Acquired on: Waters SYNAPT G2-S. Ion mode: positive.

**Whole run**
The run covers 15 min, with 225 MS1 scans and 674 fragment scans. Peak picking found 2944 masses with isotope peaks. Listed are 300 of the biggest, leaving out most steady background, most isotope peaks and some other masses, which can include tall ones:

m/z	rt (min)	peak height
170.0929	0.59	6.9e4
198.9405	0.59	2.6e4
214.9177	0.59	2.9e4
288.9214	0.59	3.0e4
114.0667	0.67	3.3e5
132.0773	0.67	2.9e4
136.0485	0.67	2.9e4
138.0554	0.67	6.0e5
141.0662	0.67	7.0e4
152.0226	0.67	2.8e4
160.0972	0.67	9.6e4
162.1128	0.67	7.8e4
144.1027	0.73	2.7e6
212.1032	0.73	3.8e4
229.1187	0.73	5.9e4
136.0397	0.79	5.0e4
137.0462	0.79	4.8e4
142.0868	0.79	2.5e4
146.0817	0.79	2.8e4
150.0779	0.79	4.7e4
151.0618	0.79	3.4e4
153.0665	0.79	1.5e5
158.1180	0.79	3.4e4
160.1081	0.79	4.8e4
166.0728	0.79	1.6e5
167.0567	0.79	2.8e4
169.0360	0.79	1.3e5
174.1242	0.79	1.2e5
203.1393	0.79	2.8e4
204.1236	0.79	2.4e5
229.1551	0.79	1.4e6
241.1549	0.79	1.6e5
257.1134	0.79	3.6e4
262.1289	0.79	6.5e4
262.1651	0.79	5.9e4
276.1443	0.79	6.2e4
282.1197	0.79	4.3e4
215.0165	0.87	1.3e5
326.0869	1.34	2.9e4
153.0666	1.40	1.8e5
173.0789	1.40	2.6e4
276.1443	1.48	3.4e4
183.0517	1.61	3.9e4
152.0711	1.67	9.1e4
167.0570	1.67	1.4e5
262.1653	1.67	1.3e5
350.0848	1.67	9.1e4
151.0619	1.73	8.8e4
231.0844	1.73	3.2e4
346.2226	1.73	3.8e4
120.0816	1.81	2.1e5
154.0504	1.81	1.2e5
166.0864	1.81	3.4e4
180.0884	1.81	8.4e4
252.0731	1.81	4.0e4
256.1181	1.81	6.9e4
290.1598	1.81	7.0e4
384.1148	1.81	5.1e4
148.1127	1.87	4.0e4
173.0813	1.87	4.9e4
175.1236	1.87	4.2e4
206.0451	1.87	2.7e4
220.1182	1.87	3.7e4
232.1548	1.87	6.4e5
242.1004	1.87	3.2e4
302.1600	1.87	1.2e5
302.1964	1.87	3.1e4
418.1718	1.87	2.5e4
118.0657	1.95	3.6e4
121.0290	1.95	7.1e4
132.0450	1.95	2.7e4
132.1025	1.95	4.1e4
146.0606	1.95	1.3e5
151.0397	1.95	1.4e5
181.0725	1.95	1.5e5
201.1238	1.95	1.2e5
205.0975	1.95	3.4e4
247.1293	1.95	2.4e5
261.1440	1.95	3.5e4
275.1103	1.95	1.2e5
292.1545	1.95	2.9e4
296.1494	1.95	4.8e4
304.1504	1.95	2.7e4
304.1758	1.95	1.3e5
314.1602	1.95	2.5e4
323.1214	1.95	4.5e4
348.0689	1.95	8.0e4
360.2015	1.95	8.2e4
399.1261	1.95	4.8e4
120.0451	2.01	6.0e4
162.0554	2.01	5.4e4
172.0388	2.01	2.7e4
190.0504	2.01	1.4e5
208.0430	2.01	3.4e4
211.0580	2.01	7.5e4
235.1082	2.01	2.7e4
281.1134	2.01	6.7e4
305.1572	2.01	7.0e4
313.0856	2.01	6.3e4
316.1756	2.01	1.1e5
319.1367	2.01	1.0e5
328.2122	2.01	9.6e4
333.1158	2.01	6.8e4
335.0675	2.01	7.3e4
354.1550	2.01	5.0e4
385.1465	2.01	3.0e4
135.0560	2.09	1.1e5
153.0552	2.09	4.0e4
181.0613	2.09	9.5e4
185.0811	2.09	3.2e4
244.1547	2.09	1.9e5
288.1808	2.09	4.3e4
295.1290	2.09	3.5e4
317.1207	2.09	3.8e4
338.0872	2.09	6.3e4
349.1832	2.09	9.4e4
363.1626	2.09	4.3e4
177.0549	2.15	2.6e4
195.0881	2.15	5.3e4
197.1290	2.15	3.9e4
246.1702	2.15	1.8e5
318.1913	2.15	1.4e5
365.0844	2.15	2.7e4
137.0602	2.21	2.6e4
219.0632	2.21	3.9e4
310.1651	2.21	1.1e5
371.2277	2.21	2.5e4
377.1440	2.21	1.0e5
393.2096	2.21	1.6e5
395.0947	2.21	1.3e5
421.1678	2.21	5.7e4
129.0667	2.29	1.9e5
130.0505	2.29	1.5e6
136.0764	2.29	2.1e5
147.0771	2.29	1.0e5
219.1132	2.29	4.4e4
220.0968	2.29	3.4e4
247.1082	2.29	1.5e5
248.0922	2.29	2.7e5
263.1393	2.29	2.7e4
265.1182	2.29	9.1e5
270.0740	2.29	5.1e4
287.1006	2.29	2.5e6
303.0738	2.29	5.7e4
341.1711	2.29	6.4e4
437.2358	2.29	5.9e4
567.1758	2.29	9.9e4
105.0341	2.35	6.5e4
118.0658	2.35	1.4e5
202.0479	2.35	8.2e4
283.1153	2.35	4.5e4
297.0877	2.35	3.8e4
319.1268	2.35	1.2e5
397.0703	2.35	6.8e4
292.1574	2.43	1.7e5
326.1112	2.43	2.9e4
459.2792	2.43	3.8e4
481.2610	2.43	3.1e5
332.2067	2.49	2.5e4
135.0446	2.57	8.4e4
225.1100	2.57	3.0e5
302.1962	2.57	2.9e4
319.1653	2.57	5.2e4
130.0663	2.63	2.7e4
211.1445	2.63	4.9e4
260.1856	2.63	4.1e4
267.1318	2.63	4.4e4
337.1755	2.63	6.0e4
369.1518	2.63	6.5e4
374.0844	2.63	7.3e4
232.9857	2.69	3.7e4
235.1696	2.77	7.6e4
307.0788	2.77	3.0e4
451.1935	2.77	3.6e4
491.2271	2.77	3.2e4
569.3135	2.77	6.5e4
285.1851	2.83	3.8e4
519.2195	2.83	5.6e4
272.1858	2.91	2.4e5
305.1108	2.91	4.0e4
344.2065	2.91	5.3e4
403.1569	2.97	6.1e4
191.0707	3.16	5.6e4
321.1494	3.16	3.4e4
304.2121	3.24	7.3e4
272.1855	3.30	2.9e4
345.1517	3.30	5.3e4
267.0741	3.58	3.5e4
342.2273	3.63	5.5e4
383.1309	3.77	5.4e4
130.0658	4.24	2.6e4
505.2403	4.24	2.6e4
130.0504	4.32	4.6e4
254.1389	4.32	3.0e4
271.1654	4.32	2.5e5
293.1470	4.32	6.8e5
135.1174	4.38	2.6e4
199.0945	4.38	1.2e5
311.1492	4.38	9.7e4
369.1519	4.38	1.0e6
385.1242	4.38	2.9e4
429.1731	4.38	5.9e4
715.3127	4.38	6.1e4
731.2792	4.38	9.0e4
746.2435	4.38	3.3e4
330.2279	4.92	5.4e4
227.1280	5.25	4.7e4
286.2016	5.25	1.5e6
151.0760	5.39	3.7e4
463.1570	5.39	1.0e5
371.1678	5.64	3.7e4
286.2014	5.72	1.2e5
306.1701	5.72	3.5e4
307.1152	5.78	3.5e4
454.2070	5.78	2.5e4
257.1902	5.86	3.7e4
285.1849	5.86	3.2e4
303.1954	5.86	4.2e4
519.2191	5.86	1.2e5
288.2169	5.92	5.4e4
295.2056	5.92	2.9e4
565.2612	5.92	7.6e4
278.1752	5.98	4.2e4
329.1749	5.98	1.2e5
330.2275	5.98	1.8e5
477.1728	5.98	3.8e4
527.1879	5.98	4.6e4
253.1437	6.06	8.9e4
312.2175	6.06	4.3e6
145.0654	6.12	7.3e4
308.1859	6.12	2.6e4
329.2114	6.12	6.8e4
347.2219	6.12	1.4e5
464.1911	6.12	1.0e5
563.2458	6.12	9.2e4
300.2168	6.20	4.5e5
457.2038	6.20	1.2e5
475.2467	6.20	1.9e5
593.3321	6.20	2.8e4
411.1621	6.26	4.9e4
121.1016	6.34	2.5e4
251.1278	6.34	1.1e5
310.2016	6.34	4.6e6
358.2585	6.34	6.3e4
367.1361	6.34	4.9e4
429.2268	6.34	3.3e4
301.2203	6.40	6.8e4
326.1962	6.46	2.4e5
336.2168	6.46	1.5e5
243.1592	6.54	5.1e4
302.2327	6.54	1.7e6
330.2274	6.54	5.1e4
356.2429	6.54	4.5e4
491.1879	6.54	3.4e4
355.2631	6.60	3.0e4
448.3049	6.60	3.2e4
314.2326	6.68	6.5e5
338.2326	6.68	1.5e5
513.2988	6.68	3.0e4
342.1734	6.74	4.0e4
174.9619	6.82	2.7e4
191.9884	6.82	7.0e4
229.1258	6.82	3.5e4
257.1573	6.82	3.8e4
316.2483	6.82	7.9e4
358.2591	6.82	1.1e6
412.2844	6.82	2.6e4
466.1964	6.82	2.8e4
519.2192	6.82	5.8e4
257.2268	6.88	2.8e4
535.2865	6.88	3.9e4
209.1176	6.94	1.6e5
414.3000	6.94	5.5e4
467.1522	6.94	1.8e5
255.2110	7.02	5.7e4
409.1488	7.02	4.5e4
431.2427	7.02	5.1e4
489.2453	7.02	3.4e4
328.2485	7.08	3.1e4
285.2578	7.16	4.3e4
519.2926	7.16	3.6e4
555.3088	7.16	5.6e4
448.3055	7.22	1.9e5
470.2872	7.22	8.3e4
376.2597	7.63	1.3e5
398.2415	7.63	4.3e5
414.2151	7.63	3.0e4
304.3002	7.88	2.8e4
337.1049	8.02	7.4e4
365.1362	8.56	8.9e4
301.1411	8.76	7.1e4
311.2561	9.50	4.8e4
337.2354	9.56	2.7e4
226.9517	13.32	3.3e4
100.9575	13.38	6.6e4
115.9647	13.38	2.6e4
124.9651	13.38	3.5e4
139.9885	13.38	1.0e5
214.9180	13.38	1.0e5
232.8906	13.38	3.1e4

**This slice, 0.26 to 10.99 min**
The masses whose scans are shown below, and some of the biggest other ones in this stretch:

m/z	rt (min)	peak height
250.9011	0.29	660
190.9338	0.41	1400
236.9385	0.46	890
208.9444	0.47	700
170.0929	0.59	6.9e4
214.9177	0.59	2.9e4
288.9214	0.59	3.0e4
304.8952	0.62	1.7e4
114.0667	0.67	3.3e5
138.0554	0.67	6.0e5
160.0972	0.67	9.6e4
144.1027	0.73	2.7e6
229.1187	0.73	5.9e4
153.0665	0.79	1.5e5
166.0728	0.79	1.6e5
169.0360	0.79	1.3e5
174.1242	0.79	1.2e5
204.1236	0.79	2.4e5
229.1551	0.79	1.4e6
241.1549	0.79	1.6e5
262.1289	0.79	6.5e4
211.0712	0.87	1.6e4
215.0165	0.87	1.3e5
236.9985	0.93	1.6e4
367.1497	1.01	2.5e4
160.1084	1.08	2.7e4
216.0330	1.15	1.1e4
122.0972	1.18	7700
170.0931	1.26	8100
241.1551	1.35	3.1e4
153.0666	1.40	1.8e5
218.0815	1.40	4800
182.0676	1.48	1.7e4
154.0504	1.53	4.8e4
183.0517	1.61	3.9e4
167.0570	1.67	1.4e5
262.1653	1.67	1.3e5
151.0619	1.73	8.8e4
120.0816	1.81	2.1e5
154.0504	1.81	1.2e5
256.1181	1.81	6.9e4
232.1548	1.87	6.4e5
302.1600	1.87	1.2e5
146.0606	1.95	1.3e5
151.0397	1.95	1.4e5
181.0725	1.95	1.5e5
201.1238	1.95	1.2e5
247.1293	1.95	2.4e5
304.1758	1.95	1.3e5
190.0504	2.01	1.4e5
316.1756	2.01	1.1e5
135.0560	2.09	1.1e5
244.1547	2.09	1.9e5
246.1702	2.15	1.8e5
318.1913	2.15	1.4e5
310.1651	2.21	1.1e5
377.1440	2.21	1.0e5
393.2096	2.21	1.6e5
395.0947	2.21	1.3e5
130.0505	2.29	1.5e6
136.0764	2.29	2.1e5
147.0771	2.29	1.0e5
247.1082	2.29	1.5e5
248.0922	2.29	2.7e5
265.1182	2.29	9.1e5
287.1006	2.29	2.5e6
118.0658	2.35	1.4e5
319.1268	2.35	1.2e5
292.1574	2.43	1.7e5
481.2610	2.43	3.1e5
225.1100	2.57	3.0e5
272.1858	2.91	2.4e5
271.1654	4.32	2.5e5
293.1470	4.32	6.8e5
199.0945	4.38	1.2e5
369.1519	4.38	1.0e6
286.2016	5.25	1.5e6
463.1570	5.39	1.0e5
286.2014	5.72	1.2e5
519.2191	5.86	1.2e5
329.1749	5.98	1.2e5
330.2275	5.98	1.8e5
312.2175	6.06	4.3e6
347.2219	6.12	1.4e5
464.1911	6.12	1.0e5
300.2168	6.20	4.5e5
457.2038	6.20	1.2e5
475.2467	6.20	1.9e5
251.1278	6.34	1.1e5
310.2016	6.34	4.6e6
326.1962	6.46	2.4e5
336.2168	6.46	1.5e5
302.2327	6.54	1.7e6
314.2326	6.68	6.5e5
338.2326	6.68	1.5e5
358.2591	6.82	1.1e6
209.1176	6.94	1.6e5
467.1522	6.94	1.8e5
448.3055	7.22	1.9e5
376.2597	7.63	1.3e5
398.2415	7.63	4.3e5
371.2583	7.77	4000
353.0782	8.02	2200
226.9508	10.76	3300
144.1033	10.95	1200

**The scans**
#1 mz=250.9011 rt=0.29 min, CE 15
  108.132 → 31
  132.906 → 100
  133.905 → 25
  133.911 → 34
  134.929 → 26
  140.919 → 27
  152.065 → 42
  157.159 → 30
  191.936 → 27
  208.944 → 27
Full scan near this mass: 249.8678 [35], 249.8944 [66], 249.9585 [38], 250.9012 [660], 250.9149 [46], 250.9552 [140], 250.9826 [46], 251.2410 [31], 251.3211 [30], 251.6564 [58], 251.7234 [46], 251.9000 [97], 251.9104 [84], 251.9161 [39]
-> Likely inorganic or metal-containing ion. This scan alone may not settle the call.

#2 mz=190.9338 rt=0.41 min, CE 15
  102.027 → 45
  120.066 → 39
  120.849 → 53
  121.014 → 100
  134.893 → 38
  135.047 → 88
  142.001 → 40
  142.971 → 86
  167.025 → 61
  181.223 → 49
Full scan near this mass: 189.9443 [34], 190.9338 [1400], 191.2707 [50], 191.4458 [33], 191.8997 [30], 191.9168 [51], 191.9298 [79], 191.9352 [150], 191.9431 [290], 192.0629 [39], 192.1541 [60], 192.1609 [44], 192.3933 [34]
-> Likely inorganic or metal-containing ion. This scan alone may not settle the call.

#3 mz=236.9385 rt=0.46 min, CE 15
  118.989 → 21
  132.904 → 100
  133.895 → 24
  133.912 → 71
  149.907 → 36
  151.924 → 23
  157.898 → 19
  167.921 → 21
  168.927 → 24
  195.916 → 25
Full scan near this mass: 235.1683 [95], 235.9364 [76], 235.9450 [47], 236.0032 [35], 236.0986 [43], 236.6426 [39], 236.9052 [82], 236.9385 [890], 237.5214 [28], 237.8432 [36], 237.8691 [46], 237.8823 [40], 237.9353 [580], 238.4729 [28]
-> Likely inorganic or metal-containing ion. This scan alone may not settle the call.

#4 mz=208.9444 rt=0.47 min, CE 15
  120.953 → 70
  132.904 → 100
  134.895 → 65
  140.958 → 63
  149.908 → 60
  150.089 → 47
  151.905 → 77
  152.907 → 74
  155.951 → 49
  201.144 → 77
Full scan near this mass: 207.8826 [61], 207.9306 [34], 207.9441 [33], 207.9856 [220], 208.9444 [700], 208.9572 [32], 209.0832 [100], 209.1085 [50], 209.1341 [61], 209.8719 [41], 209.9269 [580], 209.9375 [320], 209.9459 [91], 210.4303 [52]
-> Likely inorganic or metal-containing ion. This scan alone may not settle the call.

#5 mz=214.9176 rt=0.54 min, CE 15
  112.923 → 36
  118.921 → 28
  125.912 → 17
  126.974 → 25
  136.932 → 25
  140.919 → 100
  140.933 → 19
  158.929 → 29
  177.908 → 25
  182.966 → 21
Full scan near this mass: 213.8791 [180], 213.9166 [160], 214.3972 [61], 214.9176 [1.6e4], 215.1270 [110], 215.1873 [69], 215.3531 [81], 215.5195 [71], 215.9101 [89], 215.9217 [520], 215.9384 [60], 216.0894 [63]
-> Likely inorganic or metal-containing ion. This scan alone may not settle the call.

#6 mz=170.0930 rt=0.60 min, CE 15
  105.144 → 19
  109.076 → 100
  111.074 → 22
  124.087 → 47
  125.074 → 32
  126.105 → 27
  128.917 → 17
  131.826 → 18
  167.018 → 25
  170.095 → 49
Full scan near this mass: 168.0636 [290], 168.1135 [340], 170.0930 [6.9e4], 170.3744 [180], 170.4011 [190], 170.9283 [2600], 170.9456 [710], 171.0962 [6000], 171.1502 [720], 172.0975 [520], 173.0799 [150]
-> Precursor loses CH2O2 to 124.087. Fragments: 124.087 C6H10N3+, 109.076 C6H9N2+. Ion formula probably C7H12N3O2+.

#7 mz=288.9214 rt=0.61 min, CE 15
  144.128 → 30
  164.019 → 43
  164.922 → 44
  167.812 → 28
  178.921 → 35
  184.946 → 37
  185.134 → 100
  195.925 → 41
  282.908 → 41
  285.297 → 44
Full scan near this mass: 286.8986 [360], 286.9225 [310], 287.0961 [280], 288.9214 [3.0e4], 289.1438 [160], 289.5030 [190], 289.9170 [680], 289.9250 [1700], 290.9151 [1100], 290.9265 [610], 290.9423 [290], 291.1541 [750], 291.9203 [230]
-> Likely inorganic or metal-containing ion. This scan alone may not settle the call.

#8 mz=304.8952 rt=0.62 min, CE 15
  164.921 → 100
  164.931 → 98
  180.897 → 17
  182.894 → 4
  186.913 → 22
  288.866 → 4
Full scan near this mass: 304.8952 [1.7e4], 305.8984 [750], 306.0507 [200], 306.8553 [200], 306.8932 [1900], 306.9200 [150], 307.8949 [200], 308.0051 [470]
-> Likely inorganic or metal-containing ion.

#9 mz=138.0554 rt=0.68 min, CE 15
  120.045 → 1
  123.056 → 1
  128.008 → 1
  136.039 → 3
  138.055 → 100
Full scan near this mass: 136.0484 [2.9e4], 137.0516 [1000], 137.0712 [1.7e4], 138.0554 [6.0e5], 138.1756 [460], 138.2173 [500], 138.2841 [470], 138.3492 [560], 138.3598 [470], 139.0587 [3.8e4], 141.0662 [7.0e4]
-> Precursor loses H2O to 120.045. Composition C7H8NO2+; not identified further.

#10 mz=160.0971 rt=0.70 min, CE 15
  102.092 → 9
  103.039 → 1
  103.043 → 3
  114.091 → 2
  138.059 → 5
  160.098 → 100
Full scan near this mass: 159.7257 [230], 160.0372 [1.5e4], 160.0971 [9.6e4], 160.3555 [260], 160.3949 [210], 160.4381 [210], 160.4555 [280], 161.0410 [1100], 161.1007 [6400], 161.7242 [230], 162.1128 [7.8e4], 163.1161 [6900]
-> Precursor loses CH2O2 to 114.091. Ion C7H14NO3+, likely [M+H]+ of C7H13NO3; structure open.
Ranked candidates for C7H13NO3 [M+H]+: 2-(4-methylmorpholin-4-ium-4-yl)acetate, C[N+]1(CC(=O)[O-])CCOCC1 (0.10); other (0.90)

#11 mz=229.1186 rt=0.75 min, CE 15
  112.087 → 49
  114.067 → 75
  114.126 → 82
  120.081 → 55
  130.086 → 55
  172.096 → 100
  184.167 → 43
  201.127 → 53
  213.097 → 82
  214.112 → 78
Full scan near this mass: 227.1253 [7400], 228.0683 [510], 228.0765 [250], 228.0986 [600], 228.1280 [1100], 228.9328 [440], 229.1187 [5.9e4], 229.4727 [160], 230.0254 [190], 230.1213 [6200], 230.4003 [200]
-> Ion formula probably C10H17N2O4+. This scan alone may not settle the call.

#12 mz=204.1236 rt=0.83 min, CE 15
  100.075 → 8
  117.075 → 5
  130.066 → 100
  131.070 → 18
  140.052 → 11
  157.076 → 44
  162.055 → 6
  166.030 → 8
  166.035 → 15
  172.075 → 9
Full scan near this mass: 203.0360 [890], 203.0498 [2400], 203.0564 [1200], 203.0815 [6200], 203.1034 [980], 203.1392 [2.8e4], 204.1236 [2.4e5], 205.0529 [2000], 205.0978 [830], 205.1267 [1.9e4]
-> Ion formula probably C9H18NO4+. This scan alone may not settle the call.

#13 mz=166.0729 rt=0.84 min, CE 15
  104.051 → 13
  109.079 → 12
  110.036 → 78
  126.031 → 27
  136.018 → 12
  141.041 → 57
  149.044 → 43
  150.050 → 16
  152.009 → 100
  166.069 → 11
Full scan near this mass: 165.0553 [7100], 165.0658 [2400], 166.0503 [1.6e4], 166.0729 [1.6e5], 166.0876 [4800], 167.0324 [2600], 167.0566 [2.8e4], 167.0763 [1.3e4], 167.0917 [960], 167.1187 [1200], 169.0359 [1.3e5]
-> Composition C6H8N5O+; not identified further. This scan alone may not settle the call. Some main peaks are unassigned, so the spectrum may be mixed.

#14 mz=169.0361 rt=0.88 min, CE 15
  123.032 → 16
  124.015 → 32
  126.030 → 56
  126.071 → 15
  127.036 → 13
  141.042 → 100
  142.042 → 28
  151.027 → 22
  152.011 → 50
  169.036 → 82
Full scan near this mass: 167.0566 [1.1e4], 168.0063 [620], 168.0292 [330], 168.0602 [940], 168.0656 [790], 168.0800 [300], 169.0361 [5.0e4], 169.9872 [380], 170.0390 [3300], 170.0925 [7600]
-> Precursor loses NH3 to 152.011, CO to 141.042, HNCO to 126.030, CH3NO to 124.015. Fragments: 141.042 C4H5N4O2+, 126.030 C4H4N3O2+. [M+H]+ of C5H4N4O3; best candidate, uncertain: Uric acid, O=c1[nH]c(=O)c2[nH]c(O)nc2[nH]1. Likely class: Imidazopyrimidines.
Ranked candidates for C5H4N4O3 [M+H]+: Uric acid, O=c1[nH]c(=O)c2[nH]c(O)nc2[nH]1 (0.61); 2,4-dihydro-1H-pyrazolo[4,3-d]pyrimidine-3,5,7-trione, O=c1[nH]c(=O)c2[nH][nH]c(=O)c2[nH]1 (0.04); other (0.35)

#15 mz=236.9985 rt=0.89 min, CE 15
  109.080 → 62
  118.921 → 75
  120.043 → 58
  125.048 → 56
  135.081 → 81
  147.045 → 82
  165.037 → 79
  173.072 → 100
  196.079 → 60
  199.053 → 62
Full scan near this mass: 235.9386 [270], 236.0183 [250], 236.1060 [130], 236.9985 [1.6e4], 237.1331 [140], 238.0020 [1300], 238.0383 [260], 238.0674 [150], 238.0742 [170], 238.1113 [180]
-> No annotation.

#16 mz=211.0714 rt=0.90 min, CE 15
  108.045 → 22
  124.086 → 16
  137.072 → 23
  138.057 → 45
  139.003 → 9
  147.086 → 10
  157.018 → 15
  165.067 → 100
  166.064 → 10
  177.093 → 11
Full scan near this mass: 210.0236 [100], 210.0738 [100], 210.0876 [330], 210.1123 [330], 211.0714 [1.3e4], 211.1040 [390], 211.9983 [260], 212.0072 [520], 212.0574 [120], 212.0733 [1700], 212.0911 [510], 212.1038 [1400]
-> Precursor loses CH2O2 to 165.067, C2H2O3 to 137.072. Assigned ions: 165.067 C8H9N2O2+, 137.072 C7H9N2O+, 108.045 C6H6NO+. Ion formula probably C9H11N2O4+.

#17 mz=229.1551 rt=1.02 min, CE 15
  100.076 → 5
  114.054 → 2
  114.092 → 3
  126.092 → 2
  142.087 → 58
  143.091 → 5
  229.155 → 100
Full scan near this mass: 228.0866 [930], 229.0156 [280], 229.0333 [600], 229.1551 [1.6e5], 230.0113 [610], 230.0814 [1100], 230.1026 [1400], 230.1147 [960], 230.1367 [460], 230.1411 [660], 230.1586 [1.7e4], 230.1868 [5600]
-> Assigned product ions: 142.087 C7H12NO2+, 100.076 C5H10NO+. [M]+ of C11H21N2O3; best candidate, uncertain: Tmap, CC(C(=O)N1CCCC1C(=O)[O-])[N+](C)(C)C.
Ranked candidates: Tmap, CC(C(=O)N1CCCC1C(=O)[O-])[N+](C)(C)C as [M]+ (0.66); C[N+](C)(C)CCC(=O)N1CCCC1C(=O)O as [M]+ (in silico) (0.03); other (0.31)

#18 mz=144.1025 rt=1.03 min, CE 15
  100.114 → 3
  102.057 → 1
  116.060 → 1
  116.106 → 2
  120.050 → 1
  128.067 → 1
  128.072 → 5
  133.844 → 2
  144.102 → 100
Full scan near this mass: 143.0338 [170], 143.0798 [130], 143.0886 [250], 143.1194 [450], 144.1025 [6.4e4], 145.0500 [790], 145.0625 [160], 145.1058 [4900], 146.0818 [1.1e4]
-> Precursor loses CO2 to 100.114. Composition C7H14NO2+; not identified further. This scan alone may not settle the call.

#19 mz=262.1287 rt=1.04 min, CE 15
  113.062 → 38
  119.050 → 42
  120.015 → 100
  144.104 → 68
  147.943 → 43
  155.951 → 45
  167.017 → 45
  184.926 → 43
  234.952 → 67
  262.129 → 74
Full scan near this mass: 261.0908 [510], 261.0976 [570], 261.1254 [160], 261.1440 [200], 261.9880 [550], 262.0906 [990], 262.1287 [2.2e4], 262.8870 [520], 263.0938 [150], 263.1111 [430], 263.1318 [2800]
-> Unknown.

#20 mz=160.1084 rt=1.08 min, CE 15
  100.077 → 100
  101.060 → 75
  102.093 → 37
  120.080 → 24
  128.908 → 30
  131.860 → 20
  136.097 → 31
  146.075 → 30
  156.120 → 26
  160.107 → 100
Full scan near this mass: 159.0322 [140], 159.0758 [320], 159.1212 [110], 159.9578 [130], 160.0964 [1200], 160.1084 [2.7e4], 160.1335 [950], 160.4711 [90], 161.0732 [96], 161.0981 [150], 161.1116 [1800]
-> Ion formula probably C6H14N3O2+. This scan alone may not settle the call. Some main peaks are unassigned, so the spectrum may be mixed.

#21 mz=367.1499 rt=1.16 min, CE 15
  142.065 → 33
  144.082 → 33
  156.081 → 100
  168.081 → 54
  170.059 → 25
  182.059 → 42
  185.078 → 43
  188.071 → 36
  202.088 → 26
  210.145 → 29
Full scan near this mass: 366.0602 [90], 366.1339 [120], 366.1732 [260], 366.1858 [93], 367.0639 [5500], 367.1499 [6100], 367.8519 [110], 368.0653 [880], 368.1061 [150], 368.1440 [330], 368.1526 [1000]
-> Ion C17H23N2O7+, likely [M+H]+ of C17H22N2O7; structure open. This scan alone may not settle the call. The spectrum may be mixed.
Ranked candidates for C17H22N2O7 [M+H]+: Tryptophan 2-C-mannoside, NC(Cc1c(C2OC(CO)C(O)C(O)C2O)[nH]c2ccccc12)C(=O)O (0.10); 1-beta-D-Glucopyranosyl-L-tryptophan, NC(Cc1cn(C2OC(CO)C(O)C(O)C2O)c2ccccc12)C(=O)O (0.06); O=C(O)C1Cc2c([nH]c3ccccc23)C(C(O)C(O)C(O)C(O)CO)N1 (0.04); other (0.80)

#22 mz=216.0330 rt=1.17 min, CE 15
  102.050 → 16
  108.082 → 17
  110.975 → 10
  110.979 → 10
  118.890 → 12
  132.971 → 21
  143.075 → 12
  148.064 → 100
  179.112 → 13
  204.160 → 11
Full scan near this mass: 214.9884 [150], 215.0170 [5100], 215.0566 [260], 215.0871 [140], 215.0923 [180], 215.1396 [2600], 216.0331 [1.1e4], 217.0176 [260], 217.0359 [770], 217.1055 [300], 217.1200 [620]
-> Ion formula probably C8H10NO4S+. This scan alone may not settle the call. Some main peaks are unassigned, so the spectrum may be mixed.

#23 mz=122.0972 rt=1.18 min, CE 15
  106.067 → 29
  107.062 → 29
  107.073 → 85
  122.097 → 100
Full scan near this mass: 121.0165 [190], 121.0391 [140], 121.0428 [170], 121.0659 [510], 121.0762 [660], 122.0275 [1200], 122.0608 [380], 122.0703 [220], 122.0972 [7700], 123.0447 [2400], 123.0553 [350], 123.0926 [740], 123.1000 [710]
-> [M+H]+ of C8H11N; best candidate, uncertain: N,N-Dimethylaniline, CN(C)c1ccccc1.
Ranked candidates for C8H11N [M+H]+: N,N-Dimethylaniline, CN(C)c1ccccc1 (0.52); N,4-dimethylaniline, CNc1ccc(C)cc1 (0.07); N,2-dimethylaniline, CNc1ccccc1C (0.03); other (0.38)

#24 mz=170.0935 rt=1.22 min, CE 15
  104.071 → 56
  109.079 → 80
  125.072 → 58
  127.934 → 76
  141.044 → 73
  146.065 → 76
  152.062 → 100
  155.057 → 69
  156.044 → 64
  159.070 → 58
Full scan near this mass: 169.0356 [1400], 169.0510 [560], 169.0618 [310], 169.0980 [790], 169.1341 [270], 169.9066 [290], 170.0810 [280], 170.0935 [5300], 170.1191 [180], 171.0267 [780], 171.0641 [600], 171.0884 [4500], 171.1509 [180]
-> Precursor loses CH3NO to 125.072. Ion formula probably C7H12N3O2+. This scan alone may not settle the call. Some main peaks are unassigned, so the spectrum may be mixed.

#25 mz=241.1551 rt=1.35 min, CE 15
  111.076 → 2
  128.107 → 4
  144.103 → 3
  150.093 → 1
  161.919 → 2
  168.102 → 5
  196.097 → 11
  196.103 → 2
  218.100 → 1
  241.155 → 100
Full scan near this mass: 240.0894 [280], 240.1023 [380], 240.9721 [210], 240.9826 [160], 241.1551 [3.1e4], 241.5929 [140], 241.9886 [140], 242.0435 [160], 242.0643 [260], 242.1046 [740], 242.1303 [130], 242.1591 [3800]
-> Precursor loses C2H7N to 196.097, C3H9NO2 to 150.093. Ion formula probably C12H21N2O3+. This scan alone may not settle the call.

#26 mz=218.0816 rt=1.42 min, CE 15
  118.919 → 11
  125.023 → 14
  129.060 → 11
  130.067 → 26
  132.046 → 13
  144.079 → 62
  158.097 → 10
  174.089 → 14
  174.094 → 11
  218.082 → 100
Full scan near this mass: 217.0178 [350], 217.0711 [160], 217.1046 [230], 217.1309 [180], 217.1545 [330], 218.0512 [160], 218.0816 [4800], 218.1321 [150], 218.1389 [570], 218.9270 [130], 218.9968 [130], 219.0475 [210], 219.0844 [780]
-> Fragment formulas: 132.046 C8H6NO+, 125.023 C6H5O3+. Ion formula probably C12H12NO3+.

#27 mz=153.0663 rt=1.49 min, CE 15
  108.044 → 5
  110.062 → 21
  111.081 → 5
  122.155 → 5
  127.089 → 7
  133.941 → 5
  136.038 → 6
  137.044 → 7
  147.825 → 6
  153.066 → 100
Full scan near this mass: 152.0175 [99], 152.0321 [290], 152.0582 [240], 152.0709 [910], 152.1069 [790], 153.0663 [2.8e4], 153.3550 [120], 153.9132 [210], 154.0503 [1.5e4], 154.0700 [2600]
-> Precursor loses HNCO to 110.062, CH3NO to 108.044. Ion formula probably C7H9N2O2+.

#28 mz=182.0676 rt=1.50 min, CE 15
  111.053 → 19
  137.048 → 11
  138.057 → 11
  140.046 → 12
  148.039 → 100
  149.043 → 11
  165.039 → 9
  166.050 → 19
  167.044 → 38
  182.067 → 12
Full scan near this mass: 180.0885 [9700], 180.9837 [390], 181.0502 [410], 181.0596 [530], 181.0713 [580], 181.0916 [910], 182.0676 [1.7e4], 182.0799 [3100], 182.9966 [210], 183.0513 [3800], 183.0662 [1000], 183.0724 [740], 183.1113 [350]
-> Ion C6H8N5O2+, likely [M+H]+ of C6H7N5O2; structure open.

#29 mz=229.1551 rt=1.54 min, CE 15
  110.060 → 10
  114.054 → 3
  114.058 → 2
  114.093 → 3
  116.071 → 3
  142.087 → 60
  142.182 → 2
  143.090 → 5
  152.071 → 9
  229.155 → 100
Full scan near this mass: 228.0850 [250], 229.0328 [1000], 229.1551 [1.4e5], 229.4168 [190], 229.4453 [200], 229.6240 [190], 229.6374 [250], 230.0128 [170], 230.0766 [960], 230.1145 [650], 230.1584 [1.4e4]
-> Assigned product ions: 152.071 C8H10NO2+, 142.087 C7H12NO2+, 116.071 C5H10NO2+, 114.093 C6H12NO+, 114.054 C5H8NO2+, 110.060 C6H8NO+. Ion formula probably C11H21N2O3+.

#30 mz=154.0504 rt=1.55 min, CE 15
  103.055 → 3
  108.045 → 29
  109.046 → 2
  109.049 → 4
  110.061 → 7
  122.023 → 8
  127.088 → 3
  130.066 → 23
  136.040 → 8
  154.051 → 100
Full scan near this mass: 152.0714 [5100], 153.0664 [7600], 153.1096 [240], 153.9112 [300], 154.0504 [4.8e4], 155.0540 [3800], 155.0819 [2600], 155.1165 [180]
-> Precursor loses H2O to 136.040, CO2 to 110.061, CH2O2 to 108.045. Ion C7H8NO3+, likely [M+H]+ of C7H7NO3; structure open. This scan alone may not settle the call.

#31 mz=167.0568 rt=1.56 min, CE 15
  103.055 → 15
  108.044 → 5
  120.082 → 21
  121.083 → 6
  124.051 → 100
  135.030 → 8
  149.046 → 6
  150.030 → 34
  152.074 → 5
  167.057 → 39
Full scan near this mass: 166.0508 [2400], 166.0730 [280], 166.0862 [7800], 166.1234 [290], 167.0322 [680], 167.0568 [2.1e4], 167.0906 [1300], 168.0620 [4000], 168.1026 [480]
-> Precursor loses NH3 to 150.030, HNCO to 124.051.

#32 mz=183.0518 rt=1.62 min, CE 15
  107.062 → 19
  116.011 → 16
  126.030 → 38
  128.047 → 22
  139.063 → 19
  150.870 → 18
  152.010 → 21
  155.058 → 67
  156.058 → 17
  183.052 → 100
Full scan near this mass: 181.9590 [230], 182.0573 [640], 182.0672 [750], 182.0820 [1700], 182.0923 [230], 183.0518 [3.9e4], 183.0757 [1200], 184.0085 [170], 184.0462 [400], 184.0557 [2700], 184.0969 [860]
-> Precursor loses CO to 155.058, CH5N to 152.010, CO2 to 139.063. [M+H]+ of C6H6N4O3; best candidate, uncertain: 1-methyluric acid, Cn1c(=O)[nH]c2[nH]c(=O)[nH]c2c1=O.

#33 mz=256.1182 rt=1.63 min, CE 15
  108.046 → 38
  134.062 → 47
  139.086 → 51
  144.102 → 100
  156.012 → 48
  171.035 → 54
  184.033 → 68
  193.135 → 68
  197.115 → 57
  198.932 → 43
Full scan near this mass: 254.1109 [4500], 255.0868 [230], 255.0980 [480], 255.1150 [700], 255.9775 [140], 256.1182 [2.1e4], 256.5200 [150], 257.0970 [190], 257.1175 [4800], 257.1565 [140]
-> Fragments with one fitting formula: 108.046 C6H6NO+.

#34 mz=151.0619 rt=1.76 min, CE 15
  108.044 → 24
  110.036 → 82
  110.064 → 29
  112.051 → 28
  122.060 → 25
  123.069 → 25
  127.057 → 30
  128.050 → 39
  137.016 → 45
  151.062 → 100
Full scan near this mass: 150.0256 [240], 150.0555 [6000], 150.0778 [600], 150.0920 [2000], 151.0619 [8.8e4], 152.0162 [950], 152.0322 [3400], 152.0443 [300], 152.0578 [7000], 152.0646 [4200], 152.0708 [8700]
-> Ion formula probably C6H7N4O+. This scan alone may not settle the call.

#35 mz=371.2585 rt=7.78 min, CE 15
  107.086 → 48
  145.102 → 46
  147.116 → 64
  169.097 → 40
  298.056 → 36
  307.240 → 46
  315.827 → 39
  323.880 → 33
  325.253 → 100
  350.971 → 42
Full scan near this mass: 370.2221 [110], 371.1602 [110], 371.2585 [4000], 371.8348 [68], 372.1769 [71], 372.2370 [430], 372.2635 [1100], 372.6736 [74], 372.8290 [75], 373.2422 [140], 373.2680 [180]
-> Precursor loses CH2O2 to 325.253. Peaks explained: 325.253 C23H33O+, 147.116 C11H15+. Ion formula probably C24H35O3+. Some main peaks are unassigned, so the spectrum may be mixed.

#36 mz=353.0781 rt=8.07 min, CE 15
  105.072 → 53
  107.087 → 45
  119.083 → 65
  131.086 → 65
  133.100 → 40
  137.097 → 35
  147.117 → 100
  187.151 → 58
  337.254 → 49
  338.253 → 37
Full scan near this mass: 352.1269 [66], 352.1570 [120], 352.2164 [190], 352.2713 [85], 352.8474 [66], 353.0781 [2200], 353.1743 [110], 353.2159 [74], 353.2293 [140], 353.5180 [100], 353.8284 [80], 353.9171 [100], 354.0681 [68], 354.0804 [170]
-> Fragments with one fitting formula: 147.117 C11H15+, 131.086 C10H11+.

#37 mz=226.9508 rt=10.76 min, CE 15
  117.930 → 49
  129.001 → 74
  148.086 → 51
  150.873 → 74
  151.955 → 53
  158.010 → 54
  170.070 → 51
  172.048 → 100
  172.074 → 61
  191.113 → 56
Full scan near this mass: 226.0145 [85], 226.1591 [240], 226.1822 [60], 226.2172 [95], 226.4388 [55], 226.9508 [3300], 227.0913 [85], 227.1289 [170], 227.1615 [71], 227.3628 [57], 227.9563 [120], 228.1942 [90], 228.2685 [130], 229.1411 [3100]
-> Unassigned.

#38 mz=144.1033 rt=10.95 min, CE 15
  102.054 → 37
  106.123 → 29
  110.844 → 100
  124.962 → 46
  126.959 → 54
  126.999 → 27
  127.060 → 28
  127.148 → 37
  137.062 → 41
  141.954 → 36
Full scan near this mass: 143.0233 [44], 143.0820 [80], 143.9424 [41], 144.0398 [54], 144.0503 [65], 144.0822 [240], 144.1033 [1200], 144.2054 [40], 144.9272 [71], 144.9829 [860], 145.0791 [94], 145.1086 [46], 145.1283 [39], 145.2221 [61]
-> Unassigned.

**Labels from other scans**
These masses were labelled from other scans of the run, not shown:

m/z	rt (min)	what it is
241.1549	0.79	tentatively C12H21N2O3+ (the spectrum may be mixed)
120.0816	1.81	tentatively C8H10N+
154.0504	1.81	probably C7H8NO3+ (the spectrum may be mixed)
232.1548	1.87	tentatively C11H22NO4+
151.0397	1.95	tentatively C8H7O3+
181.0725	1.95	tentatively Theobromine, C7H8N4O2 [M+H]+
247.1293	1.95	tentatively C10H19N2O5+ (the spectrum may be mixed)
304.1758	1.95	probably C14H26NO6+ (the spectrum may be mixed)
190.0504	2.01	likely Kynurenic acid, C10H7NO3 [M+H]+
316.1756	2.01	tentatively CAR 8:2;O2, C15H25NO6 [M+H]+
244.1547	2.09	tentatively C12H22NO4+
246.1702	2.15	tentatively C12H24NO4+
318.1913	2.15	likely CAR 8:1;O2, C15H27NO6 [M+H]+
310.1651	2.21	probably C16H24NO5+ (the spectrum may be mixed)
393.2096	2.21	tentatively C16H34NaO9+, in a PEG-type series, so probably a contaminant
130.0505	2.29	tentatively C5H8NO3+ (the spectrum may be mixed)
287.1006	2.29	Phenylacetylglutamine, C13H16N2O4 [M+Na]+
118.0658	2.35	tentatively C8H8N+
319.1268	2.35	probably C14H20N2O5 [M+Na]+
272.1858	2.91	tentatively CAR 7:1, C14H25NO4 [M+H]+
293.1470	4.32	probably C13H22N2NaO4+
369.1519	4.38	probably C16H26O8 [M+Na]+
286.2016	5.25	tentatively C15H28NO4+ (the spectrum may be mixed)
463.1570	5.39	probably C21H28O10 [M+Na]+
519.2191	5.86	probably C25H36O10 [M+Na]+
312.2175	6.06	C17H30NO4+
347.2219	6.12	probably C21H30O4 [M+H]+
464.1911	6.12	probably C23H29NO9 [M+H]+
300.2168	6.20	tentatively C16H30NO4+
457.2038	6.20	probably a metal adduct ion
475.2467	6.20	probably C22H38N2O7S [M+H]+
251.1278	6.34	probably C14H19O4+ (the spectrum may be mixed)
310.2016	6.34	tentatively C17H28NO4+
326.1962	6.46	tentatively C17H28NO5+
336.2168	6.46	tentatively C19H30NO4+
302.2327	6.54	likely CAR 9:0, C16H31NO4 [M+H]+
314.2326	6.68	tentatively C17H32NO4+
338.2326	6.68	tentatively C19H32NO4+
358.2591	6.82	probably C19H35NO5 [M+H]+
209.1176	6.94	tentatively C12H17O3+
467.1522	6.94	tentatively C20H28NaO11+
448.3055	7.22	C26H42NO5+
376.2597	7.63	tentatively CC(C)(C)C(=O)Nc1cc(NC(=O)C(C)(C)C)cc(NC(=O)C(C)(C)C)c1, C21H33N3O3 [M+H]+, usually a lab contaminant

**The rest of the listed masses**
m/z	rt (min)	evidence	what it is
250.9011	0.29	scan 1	probably an inorganic or metal-containing ion
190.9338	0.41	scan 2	probably an inorganic or metal-containing ion
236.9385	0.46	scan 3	probably an inorganic or metal-containing ion
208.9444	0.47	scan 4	probably an inorganic or metal-containing ion
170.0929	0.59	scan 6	tentatively C7H12N3O2+
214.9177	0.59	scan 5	probably an inorganic or metal-containing ion
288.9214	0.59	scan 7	probably an inorganic or metal-containing ion
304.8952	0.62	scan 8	probably an inorganic or metal-containing ion
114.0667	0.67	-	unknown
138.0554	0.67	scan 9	probably C7H8NO2+
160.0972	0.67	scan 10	probably C7H13NO3 [M+H]+
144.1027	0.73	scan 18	probably C7H14NO2+
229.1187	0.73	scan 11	tentatively C10H17N2O4+
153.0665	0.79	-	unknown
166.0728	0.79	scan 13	probably C6H8N5O+ (the spectrum may be mixed)
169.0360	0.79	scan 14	tentatively Uric acid, C5H4N4O3 [M+H]+
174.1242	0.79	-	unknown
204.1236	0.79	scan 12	tentatively C9H18NO4+
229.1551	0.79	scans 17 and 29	tentatively Tmap, C11H21N2O3 [M]+
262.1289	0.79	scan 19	unknown
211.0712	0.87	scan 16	tentatively C9H11N2O4+
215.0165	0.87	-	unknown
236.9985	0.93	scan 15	unknown
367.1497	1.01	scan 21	probably C17H22N2O7 [M+H]+ (the spectrum may be mixed)
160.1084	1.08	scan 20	tentatively C6H14N3O2+ (the spectrum may be mixed)
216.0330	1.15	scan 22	tentatively C8H10NO4S+ (the spectrum may be mixed)
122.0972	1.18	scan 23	tentatively N,N-Dimethylaniline, C8H11N [M+H]+, usually a lab contaminant
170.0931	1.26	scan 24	tentatively C7H12N3O2+ (the spectrum may be mixed)
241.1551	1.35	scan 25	tentatively C12H21N2O3+
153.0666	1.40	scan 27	tentatively C7H9N2O2+
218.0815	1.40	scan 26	tentatively C12H12NO3+
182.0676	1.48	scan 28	probably C6H7N5O2 [M+H]+
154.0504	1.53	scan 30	probably C7H7NO3 [M+H]+
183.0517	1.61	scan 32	tentatively 1-methyluric acid, C6H6N4O3 [M+H]+
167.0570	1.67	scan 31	unknown
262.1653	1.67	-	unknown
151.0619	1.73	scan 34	tentatively C6H7N4O+
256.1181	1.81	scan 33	unknown
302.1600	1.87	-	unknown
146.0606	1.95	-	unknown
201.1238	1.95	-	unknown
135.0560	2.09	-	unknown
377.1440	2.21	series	likely an ethoxylated polymer, in a series with steps of C2H4O
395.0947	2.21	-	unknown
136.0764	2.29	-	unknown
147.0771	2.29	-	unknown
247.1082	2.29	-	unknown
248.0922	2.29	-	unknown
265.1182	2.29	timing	probably [M+H]+ of the molecule that gives 287.1006 (Phenylacetylglutamine)
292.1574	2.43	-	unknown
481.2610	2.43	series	likely an ethoxylated polymer, in a series with steps of C2H4O
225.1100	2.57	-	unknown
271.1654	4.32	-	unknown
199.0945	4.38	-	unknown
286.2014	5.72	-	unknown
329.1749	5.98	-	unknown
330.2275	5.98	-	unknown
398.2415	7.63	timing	probably [M+Na]+ of the molecule that gives 376.2597 (C21H33N3O3), usually a lab contaminant
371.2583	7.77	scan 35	tentatively C24H35O3+ (the spectrum may be mixed)
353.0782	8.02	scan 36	unknown
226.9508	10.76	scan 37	unknown
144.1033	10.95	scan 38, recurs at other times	unknown (perhaps background, or a peak's tail)

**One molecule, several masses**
- At 2.29 min, 2 masses probably come from one molecule, Phenylacetylglutamine (C13H16N2O4): 287.1006 [M+Na]+ and 265.1182 [M+H]+.
- At 7.63 min, 2 masses probably come from one molecule, tentatively CC(C)(C)C(=O)Nc1cc(NC(=O)C(C)(C)C)cc(NC(=O)C(C)(C)C)c1 (C21H33N3O3), usually a lab contaminant: 376.2597 [M+H]+ and 398.2415 [M+Na]+.